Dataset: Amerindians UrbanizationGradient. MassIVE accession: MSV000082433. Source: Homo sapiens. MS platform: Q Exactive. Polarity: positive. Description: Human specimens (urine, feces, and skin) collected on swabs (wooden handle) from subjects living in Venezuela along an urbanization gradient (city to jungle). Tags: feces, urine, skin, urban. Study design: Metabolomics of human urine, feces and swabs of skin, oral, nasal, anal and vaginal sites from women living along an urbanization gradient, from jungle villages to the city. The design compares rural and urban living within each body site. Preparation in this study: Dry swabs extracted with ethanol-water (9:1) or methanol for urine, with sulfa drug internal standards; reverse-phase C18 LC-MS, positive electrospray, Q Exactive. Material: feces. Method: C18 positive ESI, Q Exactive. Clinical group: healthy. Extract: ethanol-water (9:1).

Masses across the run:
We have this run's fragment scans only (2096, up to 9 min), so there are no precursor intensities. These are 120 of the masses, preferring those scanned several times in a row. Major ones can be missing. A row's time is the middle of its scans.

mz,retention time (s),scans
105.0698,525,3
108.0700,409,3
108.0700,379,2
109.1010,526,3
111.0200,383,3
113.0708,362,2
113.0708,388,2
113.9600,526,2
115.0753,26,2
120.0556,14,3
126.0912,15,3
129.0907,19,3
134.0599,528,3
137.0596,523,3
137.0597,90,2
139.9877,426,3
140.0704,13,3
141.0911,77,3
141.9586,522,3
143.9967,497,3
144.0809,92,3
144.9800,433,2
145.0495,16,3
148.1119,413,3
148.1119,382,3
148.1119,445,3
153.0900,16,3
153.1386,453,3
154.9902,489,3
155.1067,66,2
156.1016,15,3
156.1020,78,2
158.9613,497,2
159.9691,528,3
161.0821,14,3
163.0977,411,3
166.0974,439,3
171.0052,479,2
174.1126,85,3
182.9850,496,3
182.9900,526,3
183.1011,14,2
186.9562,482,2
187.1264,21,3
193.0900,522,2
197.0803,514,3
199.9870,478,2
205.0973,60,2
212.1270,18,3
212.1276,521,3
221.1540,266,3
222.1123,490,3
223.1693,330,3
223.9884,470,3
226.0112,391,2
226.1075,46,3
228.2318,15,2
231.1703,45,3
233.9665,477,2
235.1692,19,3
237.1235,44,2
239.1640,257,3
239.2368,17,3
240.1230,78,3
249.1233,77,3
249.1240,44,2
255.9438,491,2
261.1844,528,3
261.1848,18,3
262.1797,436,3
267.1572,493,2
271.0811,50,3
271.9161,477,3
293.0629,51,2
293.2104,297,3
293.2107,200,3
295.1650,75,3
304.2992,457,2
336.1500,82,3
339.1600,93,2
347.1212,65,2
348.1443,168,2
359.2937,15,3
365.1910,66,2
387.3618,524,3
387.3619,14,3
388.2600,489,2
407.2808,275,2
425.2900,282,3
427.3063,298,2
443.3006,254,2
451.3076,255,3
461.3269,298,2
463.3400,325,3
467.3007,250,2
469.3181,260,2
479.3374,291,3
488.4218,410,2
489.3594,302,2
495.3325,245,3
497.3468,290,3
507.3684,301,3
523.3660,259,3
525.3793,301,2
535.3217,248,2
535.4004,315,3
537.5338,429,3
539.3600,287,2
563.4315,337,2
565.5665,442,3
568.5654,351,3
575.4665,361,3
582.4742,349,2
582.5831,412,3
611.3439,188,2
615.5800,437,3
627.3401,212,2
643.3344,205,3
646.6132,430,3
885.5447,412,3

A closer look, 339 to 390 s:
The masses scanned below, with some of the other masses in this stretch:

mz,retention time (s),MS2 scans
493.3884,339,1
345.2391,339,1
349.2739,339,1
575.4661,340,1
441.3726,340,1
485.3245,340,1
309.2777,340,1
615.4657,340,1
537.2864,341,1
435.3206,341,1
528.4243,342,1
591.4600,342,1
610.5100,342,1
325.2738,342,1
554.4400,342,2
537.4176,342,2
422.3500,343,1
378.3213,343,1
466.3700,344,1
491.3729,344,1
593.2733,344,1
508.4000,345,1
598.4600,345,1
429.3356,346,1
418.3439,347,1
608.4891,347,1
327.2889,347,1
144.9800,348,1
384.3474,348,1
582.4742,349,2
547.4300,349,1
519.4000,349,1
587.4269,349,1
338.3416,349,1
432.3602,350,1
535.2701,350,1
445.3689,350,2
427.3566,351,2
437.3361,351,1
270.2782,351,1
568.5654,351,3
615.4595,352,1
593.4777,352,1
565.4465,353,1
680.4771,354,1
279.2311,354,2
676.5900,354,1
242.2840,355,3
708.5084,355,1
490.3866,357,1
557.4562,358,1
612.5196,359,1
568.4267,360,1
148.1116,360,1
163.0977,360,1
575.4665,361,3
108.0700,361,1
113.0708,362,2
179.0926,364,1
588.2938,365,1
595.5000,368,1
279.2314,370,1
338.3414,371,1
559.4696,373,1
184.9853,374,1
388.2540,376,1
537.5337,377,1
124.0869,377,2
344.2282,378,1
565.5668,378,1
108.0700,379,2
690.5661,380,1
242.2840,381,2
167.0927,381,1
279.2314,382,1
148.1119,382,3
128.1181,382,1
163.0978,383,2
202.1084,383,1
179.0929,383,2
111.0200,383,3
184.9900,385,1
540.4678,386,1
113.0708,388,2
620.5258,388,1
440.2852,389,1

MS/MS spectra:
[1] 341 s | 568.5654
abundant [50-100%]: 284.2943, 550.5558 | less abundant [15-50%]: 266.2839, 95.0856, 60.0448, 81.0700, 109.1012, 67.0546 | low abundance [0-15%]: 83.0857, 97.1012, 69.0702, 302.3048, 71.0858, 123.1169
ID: [M+H]+ of C36H73NO3. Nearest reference: Cer 36:0;O2; the fit is partial. (ceramide).
Peaks: 550.5558 = C36H72NO2+ loss of H2O; 302.3048 = C18H40NO2+; 284.2943 = C18H38NO+; 266.2839 = C18H36N+; 123.1169 = C9H15+; 109.1012 = C8H13+; 97.1012 = C7H13+; 95.0856 = C7H11+

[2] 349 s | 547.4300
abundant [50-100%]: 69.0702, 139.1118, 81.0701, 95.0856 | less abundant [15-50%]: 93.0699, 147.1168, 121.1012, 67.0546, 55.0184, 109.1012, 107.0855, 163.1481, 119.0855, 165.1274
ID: Small ions: 163.1481 C12H19+, 147.1168 C11H15+, 119.0855 C9H11+, 109.1012 C8H13+, 107.0855 C8H11+, 95.0856 C7H11+, 93.0699 C7H9+, 81.0701 C6H9+, 69.0702 C5H9+, 67.0546 C5H7+, 55.0184 C3H3O+.

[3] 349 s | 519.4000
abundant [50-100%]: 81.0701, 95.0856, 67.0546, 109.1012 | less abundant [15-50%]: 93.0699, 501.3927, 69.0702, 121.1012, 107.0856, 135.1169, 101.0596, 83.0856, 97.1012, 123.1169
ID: Tentative composition C32H55O5+. This scan alone may not settle the call. (p = 0.53).
Peaks: 501.3927 = C32H53O4+ loss of H2O; 135.1169 = C10H15+; 123.1169 = C9H15+; 109.1012 = C8H13+; 107.0856 = C8H11+; 101.0596 = C5H9O2+; 97.1012 = C7H13+; 95.0856 = C7H11+; 93.0699 = C7H9+; 83.0856 = C6H11+; 81.0701 = C6H9+; 69.0702 = C5H9+; 67.0546 = C5H7+

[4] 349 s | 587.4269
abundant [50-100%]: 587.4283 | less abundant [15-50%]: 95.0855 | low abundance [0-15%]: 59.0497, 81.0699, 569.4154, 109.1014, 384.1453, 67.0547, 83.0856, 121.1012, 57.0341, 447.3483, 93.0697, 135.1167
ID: Tentative composition C36H59O6+. Another ion of the same compound would help confirm this. (p = 0.54).
Peaks: 587.4283 = precursor; 447.3483 = C28H47O4+; 135.1167 = C10H15+; 109.1014 = C8H13+; 95.0855 = C7H11+; 93.0697 = C7H9+; 83.0856 = C6H11+; 81.0699 = C6H9+; 67.0547 = C5H7+; 59.0497 = C3H7O+; 57.0341 = C3H5O+

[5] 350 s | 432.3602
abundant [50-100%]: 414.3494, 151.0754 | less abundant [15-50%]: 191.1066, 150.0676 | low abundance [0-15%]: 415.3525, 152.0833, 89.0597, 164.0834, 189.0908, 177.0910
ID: Tentative formulas, best first: C24H51NO3P+ 0.83; C26H46N3O2+ 0.09. If right, neutral C24H50NO3P, [M+H]+. Losses from the precursor: H2O to 414.3494.

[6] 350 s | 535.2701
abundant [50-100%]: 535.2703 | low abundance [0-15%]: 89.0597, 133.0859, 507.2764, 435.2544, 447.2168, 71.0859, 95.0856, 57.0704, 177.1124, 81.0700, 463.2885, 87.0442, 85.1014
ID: Tentative formulas, best first: C32H39O7+ 0.21. Losses from the precursor: CO to 507.2764. Small ions: 95.0856 C7H11+, 89.0597 C4H9O2+, 87.0442 C4H7O2+, 85.1014 C6H13+, 81.0700 C6H9+, 71.0859 C5H11+, 57.0704 C4H9+. Commonly read as 89.0597 (polyethylene glycol unit), though other structures fit.

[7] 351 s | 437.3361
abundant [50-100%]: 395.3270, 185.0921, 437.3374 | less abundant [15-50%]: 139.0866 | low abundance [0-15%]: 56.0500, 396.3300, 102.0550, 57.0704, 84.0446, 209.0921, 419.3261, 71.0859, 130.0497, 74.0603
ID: Level 4: C25H44N2O4 | [M+H]+.
Peaks: 437.3374 = precursor; 419.3261 = C25H43N2O3+ loss of H2O; 395.3270 = C23H43N2O3+ loss of C2H2O; 209.0921 = C10H13N2O3+; 185.0921 = C8H13N2O3+; 139.0866 = C7H11N2O+; 130.0497 = C5H8NO3+; 102.0550 = C4H8NO2+; 84.0446 = C4H6NO+; 74.0603 = C3H8NO+; 71.0859 = C5H11+; 57.0704 = C4H9+; 56.0500 = C3H6N+

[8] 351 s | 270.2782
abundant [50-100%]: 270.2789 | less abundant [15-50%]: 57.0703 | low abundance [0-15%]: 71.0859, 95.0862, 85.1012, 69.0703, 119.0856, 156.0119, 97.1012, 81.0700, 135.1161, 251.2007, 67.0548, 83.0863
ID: Likely formula C17H35NO ([M+H]+, ion C17H36NO+). (p = 0.80).
Peaks: 270.2789 = precursor; 135.1161 = C10H15+; 97.1012 = C7H13+; 95.0862 = C7H11+; 85.1012 = C6H13+; 83.0863 = C6H11+; 81.0700 = C6H9+; 71.0859 = C5H11+; 69.0703 = C5H9+; 67.0548 = C5H7+; 57.0703 = C4H9+

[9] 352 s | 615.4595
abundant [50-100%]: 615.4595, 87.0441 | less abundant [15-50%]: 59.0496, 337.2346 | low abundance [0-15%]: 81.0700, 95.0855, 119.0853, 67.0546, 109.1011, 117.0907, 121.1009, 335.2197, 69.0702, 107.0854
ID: Tentative composition C36H64NaO6+. (p = 0.51).
Peaks: 615.4595 = precursor; 337.2346 = C18H34NaO4+; 119.0853 = C9H11+; 117.0907 = C6H13O2+; 109.1011 = C8H13+; 107.0854 = C8H11+; 95.0855 = C7H11+; 87.0441 = C4H7O2+; 81.0700 = C6H9+; 69.0702 = C5H9+; 67.0546 = C5H7+; 59.0496 = C3H7O+

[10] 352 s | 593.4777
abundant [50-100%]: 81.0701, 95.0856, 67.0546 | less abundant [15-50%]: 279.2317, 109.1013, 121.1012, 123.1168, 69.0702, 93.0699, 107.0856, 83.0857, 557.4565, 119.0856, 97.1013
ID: Tentative composition C36H65O6+. (p = 0.76).
Peaks: 557.4565 = C36H61O4+ loss of 2 H2O; 279.2317 = C18H31O2+; 123.1168 = C9H15+; 119.0856 = C9H11+; 109.1013 = C8H13+; 107.0856 = C8H11+; 97.1013 = C7H13+; 95.0856 = C7H11+; 93.0699 = C7H9+; 83.0857 = C6H11+; 81.0701 = C6H9+; 69.0702 = C5H9+; 67.0546 = C5H7+

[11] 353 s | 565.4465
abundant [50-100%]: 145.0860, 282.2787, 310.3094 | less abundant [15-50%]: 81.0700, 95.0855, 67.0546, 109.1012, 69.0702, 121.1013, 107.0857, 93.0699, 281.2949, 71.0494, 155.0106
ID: Tentative composition C34H61O6+. This scan alone may not settle the call. (p = 0.72).
Peaks: 145.0860 = C7H13O3+; 109.1012 = C8H13+; 107.0857 = C8H11+; 95.0855 = C7H11+; 93.0699 = C7H9+; 81.0700 = C6H9+; 71.0494 = C4H7O+; 69.0702 = C5H9+; 67.0546 = C5H7+

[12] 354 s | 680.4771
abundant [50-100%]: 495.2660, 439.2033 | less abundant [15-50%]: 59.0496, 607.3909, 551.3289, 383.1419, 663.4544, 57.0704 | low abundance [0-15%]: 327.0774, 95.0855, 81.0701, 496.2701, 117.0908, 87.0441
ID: Likely Tris(2,4-di-tert-butylphenyl)phosphate, CC(C)(C)c1ccc(OP(=O)(Oc2ccc(C(C)(C)C)cc2C(C)(C)C)Oc2ccc(C(C)(C)C)cc2C(C)(C)C)c(C(C)(C)C)c1 (C42H63O4P, [M+NH4]+). (p = 0.83). Class: Organic phosphoric acids and derivatives.
Possible structures for C42H63O4P [M+NH4]+ (probability): Tris(2,4-di-tert-butylphenyl)phosphate, CC(C)(C)c1ccc(OP(=O)(Oc2ccc(C(C)(C)C)cc2C(C)(C)C)Oc2ccc(C(C)(C)C)cc2C(C)(C)C)c(C(C)(C)C)c1 (0.83); other (0.17)
Peaks: 663.4544 = C42H64O4P+ loss of NH3; 607.3909 = C38H56O4P+ loss of C4H11N; 551.3289 = C34H48O4P+; 495.2660 = C30H40O4P+; 439.2033 = C26H32O4P+; 383.1419 = C22H24O4P+; 327.0774 = C18H16O4P+; 95.0855 = C7H11+; 81.0701 = C6H9+; 59.0496 = C3H7O+; 57.0704 = C4H9+ (*C(C)(C)C)

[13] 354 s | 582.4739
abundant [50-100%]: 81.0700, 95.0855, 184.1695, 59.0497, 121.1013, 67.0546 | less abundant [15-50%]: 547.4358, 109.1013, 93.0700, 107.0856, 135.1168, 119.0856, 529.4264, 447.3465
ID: The ion is C34H64NO6+. This scan alone may not settle the call. (p = 0.94).
Peaks: 547.4358 = C34H59O5+ loss of H2O + NH3; 529.4264 = C34H57O4+ loss of 2 H2O + NH3; 184.1695 = C11H22NO+; 135.1168 = C10H15+; 119.0856 = C9H11+; 109.1013 = C8H13+; 107.0856 = C8H11+; 95.0855 = C7H11+; 93.0700 = C7H9+; 81.0700 = C6H9+; 67.0546 = C5H7+; 59.0497 = C3H7O+

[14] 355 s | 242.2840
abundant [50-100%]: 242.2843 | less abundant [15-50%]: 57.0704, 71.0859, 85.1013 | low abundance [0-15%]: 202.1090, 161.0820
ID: The ion is C16H36N+. (p = 1.00). Class: Organonitrogen compounds.
Peaks: 242.2843 = precursor; 85.1013 = C6H13+; 71.0859 = C5H11+; 57.0704 = C4H9+

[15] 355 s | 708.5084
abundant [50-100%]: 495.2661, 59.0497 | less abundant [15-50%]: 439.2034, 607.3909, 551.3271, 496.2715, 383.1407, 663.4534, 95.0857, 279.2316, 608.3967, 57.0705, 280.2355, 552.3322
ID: Losses from the precursor: C2H7N to 663.4534. Small ions: 95.0857 C7H11+, 59.0497 C3H7O+, 57.0705 C4H9+.

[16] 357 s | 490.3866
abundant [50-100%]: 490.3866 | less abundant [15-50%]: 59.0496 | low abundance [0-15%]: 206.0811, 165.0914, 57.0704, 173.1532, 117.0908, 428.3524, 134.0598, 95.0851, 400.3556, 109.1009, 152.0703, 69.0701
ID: Tentative composition C30H52NO4+. (p = 0.53).
Peaks: 490.3866 = precursor; 428.3524 = C28H46NO2+ loss of C2H6O2; 400.3556 = C27H46NO+ loss of C3H6O3; 206.0811 = C11H12NO3+; 173.1532 = C10H21O2+; 165.0914 = C10H13O2+; 152.0703 = C8H10NO2+; 134.0598 = C8H8NO+; 117.0908 = C6H13O2+; 109.1009 = C8H13+; 95.0851 = C7H11+; 69.0701 = C5H9+; 59.0496 = C3H7O+; 57.0704 = C4H9+

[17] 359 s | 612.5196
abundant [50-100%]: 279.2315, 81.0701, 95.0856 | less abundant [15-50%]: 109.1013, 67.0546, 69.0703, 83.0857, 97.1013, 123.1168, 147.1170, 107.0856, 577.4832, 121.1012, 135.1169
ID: Likely the lipid FA 36:3;O4 (C36H66O6, [M+NH4]+). (p = 0.80).
Peaks: 577.4832 = C36H65O5+ loss of H2O + NH3; 279.2315 = C18H31O2+; 147.1170 = C11H15+; 135.1169 = C10H15+; 123.1168 = C9H15+; 109.1013 = C8H13+; 107.0856 = C8H11+; 97.1013 = C7H13+; 95.0856 = C7H11+; 83.0857 = C6H11+; 81.0701 = C6H9+; 69.0703 = C5H9+; 67.0546 = C5H7+

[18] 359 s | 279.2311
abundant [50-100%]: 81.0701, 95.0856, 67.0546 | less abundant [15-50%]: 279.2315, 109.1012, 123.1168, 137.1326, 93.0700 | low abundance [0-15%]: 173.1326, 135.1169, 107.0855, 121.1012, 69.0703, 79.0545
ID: The ion is C18H31O2+. (p = 1.00). Class: Fatty Acyls.
Peaks: 279.2315 = precursor; 137.1326 = C10H17+; 135.1169 = C10H15+; 123.1168 = C9H15+; 109.1012 = C8H13+; 107.0855 = C8H11+; 95.0856 = C7H11+; 93.0700 = C7H9+; 81.0701 = C6H9+; 79.0545 = C6H7+; 69.0703 = C5H9+; 67.0546 = C5H7+

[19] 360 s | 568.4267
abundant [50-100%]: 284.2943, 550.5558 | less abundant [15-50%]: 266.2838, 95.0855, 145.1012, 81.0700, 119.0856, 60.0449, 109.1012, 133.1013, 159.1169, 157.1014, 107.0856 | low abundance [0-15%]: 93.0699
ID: Small ions: 159.1169 C12H15+, 157.1014 C12H13+, 145.1012 C11H13+, 133.1013 C10H13+, 119.0856 C9H11+, 109.1012 C8H13+, 107.0856 C8H11+, 95.0855 C7H11+, 93.0699 C7H9+, 81.0700 C6H9+, 60.0449 C2H6NO+.

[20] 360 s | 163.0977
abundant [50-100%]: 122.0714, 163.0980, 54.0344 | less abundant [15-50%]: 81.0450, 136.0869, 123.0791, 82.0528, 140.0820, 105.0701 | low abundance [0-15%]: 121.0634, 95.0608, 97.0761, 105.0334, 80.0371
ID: The ion is C8H11N4+. (p = 1.00).
Peaks: 163.0980 = precursor; 136.0869 = C7H10N3+ loss of HCN; 123.0791 = C6H9N3+•; 122.0714 = C6H8N3+ loss of C2H3N; 121.0634 = C6H7N3+•; 97.0761 = C5H9N2+ loss of C3H2N2; 95.0608 = C5H7N2+ loss of C3H4N2; 81.0450 = C4H5N2+ loss of C4H6N2; 54.0344 = C3H4N+

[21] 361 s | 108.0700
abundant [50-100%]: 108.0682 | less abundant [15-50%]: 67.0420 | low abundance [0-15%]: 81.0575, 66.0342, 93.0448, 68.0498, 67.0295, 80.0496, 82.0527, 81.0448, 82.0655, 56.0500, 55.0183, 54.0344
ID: Small ions: 81.0448 C4H5N2+, 80.0496 C5H6N+, 68.0498 C4H6N+, 67.0295 C3H3N2+, 66.0342 C4H4N+.

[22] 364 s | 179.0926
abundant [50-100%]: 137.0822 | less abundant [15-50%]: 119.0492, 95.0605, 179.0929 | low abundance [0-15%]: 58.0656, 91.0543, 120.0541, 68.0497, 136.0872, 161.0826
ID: The ion is C8H11N4O+. (p = 0.99).
Peaks: 179.0929 = precursor; 137.0822 = C6H9N4+ loss of C2H2O; 136.0872 = C7H10N3+ loss of HNCO; 95.0605 = C5H7N2+ loss of C3H4N2O; 68.0497 = C4H6N+; 58.0656 = C3H8N+

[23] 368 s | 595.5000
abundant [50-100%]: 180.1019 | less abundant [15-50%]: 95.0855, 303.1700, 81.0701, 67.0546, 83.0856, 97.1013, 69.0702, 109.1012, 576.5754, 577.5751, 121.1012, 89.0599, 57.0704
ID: Small ions: 109.1012 C8H13+, 97.1013 C7H13+, 95.0855 C7H11+, 89.0599 C4H9O2+, 83.0856 C6H11+, 81.0701 C6H9+, 69.0702 C5H9+, 67.0546 C5H7+, 57.0704 C4H9+. Commonly read as 89.0599 (polyethylene glycol unit), though other structures fit.

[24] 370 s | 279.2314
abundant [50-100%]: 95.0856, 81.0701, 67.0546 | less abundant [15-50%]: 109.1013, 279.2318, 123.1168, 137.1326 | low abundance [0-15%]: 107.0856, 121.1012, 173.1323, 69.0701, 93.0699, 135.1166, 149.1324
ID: The ion is C18H31O2+. (p = 1.00).
Peaks: 279.2318 = precursor; 149.1324 = C11H17+; 137.1326 = C10H17+; 135.1166 = C10H15+; 123.1168 = C9H15+; 109.1013 = C8H13+; 107.0856 = C8H11+; 95.0856 = C7H11+; 93.0699 = C7H9+; 81.0701 = C6H9+; 69.0701 = C5H9+; 67.0546 = C5H7+

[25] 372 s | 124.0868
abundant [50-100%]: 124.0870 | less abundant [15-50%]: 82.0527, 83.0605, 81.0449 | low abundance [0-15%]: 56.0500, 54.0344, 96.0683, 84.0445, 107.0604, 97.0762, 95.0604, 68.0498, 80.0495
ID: The ion is C6H10N3+. (p = 1.00).
Peaks: 124.0870 = precursor; 107.0604 = C6H7N2+ loss of NH3; 97.0762 = C5H9N2+ loss of HCN; 95.0604 = C5H7N2+ loss of CH3N; 83.0605 = C4H7N2+ loss of C2H3N; 81.0449 = C4H5N2+ loss of C2H5N; 68.0498 = C4H6N+ loss of C2H4N2; 56.0500 = C3H6N+ loss of C3H4N2; 54.0344 = C3H4N+ loss of C3H6N2

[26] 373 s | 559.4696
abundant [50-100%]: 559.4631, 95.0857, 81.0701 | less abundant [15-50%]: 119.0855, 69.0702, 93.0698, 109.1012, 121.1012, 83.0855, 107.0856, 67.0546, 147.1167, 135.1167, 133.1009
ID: Tentative formulas, best first: C36H63O4+ 0.65; C31H63N2O6+ 0.11. If C36H63O4+: assigned product ions: 147.1167 C11H15+, 135.1167 C10H15+, 133.1009 C10H13+, 119.0855 C9H11+, 109.1012 C8H13+, 107.0856 C8H11+, 95.0857 C7H11+, 93.0698 C7H9+, 83.0855 C6H11+, 81.0701 C6H9+, 69.0702 C5H9+, 67.0546 C5H7+.

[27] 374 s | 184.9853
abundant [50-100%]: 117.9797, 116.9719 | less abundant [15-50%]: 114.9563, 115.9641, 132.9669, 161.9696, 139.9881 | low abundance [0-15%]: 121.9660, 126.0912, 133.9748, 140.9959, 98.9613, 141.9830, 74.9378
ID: Likely inorganic or metal-containing ion. (p = 0.80)

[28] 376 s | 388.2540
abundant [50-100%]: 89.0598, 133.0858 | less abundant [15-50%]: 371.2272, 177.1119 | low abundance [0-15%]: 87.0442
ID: Octaethylene glycol, OCCOCCOCCOCCOCCOCCOCCOCCO or a close isomer (C16H34O9, [M+NH4]+). (p = 0.93). Class: Organooxygen compounds.
Possible structures for C16H34O9 [M+NH4]+ (probability): Octaethylene glycol, OCCOCCOCCOCCOCCOCCOCCOCCO (0.45); other (0.55)
Peaks: 371.2272 = C16H35O9+ loss of NH3; 177.1119 = C8H17O4+; 133.0858 = C6H13O3+; 89.0598 = C4H9O2+; 87.0442 = C4H7O2+

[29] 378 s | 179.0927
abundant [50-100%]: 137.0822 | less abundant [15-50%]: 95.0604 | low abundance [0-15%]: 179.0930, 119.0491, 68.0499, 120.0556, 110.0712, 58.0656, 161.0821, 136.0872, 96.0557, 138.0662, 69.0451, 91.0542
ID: The ion is C8H11N4O+. (p = 0.99).
Peaks: 179.0930 = precursor; 137.0822 = C6H9N4+ loss of C2H2O; 120.0556 = C6H6N3+ loss of C2H5NO; 110.0712 = C5H8N3+ loss of C3H3NO; 95.0604 = C5H7N2+ loss of C3H4N2O; 68.0499 = C4H6N+; 58.0656 = C3H8N+

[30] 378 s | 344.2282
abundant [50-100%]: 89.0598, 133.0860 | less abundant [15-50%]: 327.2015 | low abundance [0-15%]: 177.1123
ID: C14H30O8, seen as [M+NH4]+; assigned to heptaethylene glycol, OCCOCCOCCOCCOCCOCCOCCO. (p = 0.96). Class: Organooxygen compounds.
Possible structures for C14H30O8 [M+NH4]+ (probability): heptaethylene glycol, OCCOCCOCCOCCOCCOCCOCCO (0.96); other (0.04)
Peaks: 327.2015 = C14H31O8+ loss of NH3; 177.1123 = C8H17O4+ (*CCOCCOCCOCCO); 133.0860 = C6H13O3+ (*CCOCCOCCO); 89.0598 = C4H9O2+ (*CCOCCO)

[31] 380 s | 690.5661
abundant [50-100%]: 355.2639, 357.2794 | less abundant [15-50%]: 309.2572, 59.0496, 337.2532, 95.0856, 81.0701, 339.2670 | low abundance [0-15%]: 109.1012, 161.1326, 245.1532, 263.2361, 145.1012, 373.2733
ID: Likely formula C42H72O6 ([M+NH4]+, ion C42H76NO6+). (p = 0.77). Class: Steroids and steroid derivatives.
Possible structures for C42H72O6 [M+NH4]+ (probability): CCCCCCCCC=CCCCCCCCC(=O)OC1CCC2(C)C(C1)CC(O)C1C2CC(O)C2(C)C(C(C)CCC(=O)O)CCC12 (0.12); CCCCCCC(O)CCCCCCCCCCC(=O)OC1CCC2(C)C(CCC3C2CC(=O)C2(C)C(C(C)CCC(=O)O)CCC32)C1 (in silico) (0.05); other (0.83)
Peaks: 373.2733 = C24H37O3+; 357.2794 = C24H37O2+; 355.2639 = C24H35O2+; 339.2670 = C24H35O+; 337.2532 = C24H33O+; 309.2572 = C23H33+; 263.2361 = C18H31O+; 245.1532 = C16H21O2+; 161.1326 = C12H17+; 145.1012 = C11H13+; 109.1012 = C8H13+; 95.0856 = C7H11+; 81.0701 = C6H9+; 59.0496 = C3H7O+

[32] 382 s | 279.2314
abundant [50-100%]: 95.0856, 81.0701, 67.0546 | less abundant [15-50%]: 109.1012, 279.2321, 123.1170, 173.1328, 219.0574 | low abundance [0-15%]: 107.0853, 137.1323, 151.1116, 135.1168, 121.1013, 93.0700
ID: The ion is C18H31O2+. (p = 1.00).
Peaks: 279.2321 = precursor; 151.1116 = C10H15O+; 137.1323 = C10H17+; 135.1168 = C10H15+; 123.1170 = C9H15+; 109.1012 = C8H13+; 107.0853 = C8H11+; 95.0856 = C7H11+; 93.0700 = C7H9+; 81.0701 = C6H9+; 67.0546 = C5H7+

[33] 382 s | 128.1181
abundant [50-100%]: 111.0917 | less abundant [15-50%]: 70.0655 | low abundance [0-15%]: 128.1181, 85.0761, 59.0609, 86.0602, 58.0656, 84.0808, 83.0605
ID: The ion is C6H14N3+. (p = 1.00).
Possible structures for C6H13N3 [M+H]+ (probability): 2-(2-methyl-4,5-dihydroimidazol-1-yl)ethanamine, CC1=NCCN1CCN (0.10); other (0.90)
Peaks: 128.1181 = precursor; 111.0917 = C6H11N2+ loss of NH3; 85.0761 = C4H9N2+ loss of C2H5N; 70.0655 = C4H8N+ loss of C2H6N2; 59.0609 = C2H7N2+ loss of C4H7N; 58.0656 = C3H8N+ loss of C3H6N2

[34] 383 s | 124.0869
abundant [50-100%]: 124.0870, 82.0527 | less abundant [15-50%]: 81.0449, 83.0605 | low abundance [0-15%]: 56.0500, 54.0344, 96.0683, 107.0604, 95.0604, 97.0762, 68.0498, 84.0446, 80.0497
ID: The ion is C6H10N3+. (p = 1.00).
Peaks: 124.0870 = precursor; 107.0604 = C6H7N2+ loss of NH3; 97.0762 = C5H9N2+ loss of HCN; 95.0604 = C5H7N2+ loss of CH3N; 83.0605 = C4H7N2+ loss of C2H3N; 81.0449 = C4H5N2+ loss of C2H5N; 68.0498 = C4H6N+ loss of C2H4N2; 56.0500 = C3H6N+ loss of C3H4N2; 54.0344 = C3H4N+ loss of C3H6N2

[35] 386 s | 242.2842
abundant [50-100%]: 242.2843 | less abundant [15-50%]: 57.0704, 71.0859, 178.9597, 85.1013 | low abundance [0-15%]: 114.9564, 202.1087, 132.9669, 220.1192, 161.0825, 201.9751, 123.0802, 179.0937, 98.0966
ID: The ion is C16H36N+. (p = 1.00).
Peaks: 242.2843 = precursor; 85.1013 = C6H13+; 71.0859 = C5H11+; 57.0704 = C4H9+

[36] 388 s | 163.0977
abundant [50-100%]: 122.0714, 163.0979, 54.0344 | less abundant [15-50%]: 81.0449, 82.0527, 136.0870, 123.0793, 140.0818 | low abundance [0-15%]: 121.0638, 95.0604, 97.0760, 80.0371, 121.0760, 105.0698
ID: The ion is C8H11N4+. (p = 1.00).
Peaks: 163.0979 = precursor; 136.0870 = C7H10N3+ loss of HCN; 123.0793 = C6H9N3+•; 122.0714 = C6H8N3+ loss of C2H3N; 121.0760 = C7H9N2+ loss of CH2N2; 121.0638 = C6H7N3+•; 97.0760 = C5H9N2+ loss of C3H2N2; 95.0604 = C5H7N2+ loss of C3H4N2; 81.0449 = C4H5N2+ loss of C4H6N2; 54.0344 = C3H4N+

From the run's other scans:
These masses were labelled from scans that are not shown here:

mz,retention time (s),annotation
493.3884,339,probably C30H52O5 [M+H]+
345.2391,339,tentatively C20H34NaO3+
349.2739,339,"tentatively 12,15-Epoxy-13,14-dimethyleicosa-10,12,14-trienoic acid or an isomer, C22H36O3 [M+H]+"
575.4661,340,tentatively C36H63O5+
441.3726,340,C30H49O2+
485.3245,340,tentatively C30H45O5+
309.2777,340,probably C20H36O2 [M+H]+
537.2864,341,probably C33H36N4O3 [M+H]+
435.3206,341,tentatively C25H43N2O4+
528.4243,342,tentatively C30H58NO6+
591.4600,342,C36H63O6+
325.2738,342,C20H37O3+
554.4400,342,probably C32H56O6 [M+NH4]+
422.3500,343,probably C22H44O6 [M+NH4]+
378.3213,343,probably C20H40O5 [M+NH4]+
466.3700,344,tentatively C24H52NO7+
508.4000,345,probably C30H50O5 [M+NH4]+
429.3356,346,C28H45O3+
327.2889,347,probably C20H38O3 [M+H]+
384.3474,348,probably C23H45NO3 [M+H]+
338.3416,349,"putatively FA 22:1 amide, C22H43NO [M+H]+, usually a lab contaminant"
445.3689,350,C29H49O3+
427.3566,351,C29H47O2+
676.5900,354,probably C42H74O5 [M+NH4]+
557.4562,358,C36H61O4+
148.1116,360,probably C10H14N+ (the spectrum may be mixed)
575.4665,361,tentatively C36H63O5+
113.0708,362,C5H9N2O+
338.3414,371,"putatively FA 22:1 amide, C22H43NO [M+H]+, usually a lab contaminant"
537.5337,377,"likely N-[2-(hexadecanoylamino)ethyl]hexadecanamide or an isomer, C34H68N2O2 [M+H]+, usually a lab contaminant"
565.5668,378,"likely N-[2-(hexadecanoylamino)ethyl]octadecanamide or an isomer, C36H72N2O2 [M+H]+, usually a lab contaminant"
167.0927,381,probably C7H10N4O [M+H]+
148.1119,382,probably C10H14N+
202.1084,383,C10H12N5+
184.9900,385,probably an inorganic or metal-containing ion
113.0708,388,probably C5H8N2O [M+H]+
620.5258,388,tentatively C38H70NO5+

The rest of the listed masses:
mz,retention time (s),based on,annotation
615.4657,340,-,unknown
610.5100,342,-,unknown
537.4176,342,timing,probably [M+H]+ of the molecule that gives 554.4400 (C32H56O6)
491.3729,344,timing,probably [M+H]+ of the molecule that gives 508.4000 (C30H50O5)
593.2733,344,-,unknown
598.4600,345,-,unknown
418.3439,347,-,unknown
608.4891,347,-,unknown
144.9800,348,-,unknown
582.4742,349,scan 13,probably C34H64NO6+
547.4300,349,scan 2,unknown
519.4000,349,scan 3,tentatively C32H55O5+
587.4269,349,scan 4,tentatively C36H59O6+
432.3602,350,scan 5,unknown
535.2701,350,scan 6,unknown
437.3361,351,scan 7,probably C25H44N2O4 [M+H]+
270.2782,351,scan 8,probably C17H35NO [M+H]+
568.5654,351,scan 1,"tentatively Cer 36:0;O2 or an isomer, C36H73NO3 [M+H]+"
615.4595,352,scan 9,tentatively C36H64NaO6+
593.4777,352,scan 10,tentatively C36H65O6+
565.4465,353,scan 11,tentatively C34H61O6+
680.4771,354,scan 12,"likely Tris(2,4-di-tert-butylphenyl)phosphate, C42H63O4P [M+NH4]+, usually a lab contaminant"
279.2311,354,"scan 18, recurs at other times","C18H31O2+ (perhaps background, or a peak's tail)"
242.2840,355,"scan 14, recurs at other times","C16H36N+ (perhaps background, or a peak's tail)"
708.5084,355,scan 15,unknown
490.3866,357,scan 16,tentatively C30H52NO4+
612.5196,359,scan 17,"likely FA 36:3;O4, C36H66O6 [M+NH4]+"
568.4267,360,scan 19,unknown
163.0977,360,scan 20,C8H11N4+
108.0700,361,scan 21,unknown
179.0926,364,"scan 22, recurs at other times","C8H11N4O+ (perhaps background, or a peak's tail)"
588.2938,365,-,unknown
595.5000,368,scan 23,unknown
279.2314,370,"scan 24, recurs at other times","C18H31O2+ (perhaps background, or a peak's tail)"
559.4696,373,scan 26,unknown
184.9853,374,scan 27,probably an inorganic or metal-containing ion
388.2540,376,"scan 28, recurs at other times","Octaethylene glycol or an isomer, C16H34O9 [M+NH4]+, usually a lab contaminant (perhaps background, or a peak's tail)"
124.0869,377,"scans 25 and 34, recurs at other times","C6H10N3+ (perhaps background, or a peak's tail)"
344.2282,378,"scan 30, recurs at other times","heptaethylene glycol, C14H30O8 [M+NH4]+, usually a lab contaminant (perhaps background, or a peak's tail)"
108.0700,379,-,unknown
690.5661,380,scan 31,probably C42H72O6 [M+NH4]+
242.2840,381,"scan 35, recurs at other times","C16H36N+ (perhaps background, or a peak's tail)"
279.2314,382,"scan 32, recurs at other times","C18H31O2+ (perhaps background, or a peak's tail)"
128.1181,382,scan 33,C6H14N3+
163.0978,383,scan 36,C8H11N4+
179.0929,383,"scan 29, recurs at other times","C8H11N4O+ (perhaps background, or a peak's tail)"
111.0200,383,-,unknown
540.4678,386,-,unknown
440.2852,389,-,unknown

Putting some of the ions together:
- At 342 s, 2 masses probably come from one molecule, C32H56O6: 554.4400 [M+NH4]+ and 537.4176 [M+H]+.
- At 345 s, 2 masses probably come from one molecule, C30H50O5: 508.4000 [M+NH4]+ and 491.3729 [M+H]+.